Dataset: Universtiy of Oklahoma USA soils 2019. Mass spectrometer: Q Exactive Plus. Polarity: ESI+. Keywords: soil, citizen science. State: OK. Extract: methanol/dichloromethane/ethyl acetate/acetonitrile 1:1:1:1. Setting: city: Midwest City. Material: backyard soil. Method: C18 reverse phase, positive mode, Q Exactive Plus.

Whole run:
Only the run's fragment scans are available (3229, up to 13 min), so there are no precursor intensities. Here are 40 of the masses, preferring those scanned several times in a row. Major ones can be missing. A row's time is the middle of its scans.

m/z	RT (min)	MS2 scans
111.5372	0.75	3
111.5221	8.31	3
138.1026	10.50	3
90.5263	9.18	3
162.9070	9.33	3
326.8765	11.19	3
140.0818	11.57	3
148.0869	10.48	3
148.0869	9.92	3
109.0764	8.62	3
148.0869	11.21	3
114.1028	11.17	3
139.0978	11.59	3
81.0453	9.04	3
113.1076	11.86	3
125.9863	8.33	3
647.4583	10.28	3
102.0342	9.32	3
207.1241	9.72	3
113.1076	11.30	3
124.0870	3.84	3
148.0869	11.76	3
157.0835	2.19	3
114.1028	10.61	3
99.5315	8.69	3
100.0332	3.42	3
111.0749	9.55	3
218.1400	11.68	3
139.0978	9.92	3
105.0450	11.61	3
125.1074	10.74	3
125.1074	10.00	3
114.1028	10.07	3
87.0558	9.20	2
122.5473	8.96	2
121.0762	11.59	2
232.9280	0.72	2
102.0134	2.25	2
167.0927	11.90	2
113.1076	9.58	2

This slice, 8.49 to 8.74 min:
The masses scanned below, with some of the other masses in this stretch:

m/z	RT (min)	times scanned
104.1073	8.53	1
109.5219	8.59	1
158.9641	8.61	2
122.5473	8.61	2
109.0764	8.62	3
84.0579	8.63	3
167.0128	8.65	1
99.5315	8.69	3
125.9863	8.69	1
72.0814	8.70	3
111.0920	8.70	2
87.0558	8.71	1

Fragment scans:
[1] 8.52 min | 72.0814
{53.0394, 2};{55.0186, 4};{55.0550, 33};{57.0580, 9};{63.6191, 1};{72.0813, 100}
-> Tentative composition C4H10N+. Estimated probability 0.87.
Peaks: 55.0550 C4H7+ loss of NH3 | 72.0813 precursor

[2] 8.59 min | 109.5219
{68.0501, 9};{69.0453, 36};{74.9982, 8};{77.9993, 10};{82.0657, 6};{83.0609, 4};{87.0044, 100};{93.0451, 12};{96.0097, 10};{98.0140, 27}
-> Unknown.

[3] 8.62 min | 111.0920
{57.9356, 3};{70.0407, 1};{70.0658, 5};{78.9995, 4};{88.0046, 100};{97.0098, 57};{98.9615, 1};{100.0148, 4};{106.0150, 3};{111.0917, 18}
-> The ion is C6H11N2+. This scan alone may not settle the call. Much of the strong signal is not assigned to this ion.

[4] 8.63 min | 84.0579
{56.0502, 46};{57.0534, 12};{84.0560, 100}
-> Ion C3H6N3+, likely [M+H]+ of C3H5N3; structure open.

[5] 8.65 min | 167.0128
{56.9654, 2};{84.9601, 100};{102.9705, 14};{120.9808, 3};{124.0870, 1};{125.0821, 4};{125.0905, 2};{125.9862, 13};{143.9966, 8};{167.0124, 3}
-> Likely inorganic or metal-containing ion. Estimated probability 0.80.

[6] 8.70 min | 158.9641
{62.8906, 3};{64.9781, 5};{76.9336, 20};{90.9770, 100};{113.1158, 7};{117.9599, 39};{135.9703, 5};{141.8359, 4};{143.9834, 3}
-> Likely salt cluster ion. Estimated probability 0.80.

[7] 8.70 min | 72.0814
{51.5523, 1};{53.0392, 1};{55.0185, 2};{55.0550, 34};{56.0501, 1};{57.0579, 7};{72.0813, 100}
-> Tentative composition C4H10N+. Estimated probability 0.87.
Peaks: 55.0550 C4H7+ loss of NH3 | 72.0813 precursor

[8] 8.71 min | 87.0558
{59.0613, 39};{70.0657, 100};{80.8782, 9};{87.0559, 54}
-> The ion is C3H7N2O+. This scan alone may not settle the call.

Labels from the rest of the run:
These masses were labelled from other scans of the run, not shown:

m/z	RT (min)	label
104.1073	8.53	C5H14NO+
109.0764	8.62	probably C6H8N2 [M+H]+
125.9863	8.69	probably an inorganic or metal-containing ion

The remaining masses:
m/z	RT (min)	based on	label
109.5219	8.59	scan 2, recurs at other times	unknown (perhaps background, or a peak's tail)
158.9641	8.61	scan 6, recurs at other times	probably a salt cluster ion (perhaps background, or a peak's tail)
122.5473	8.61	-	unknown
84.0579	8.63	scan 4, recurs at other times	probably C3H5N3 [M+H]+ (perhaps background, or a peak's tail)
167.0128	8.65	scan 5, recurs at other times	probably an inorganic or metal-containing ion (perhaps background, or a peak's tail)
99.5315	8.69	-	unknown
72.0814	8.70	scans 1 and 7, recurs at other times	tentatively C4H10N+ (perhaps background, or a peak's tail)
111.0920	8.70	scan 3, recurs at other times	probably C6H11N2+ (the spectrum may be mixed) (perhaps background, or a peak's tail)
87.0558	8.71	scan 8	probably C3H7N2O+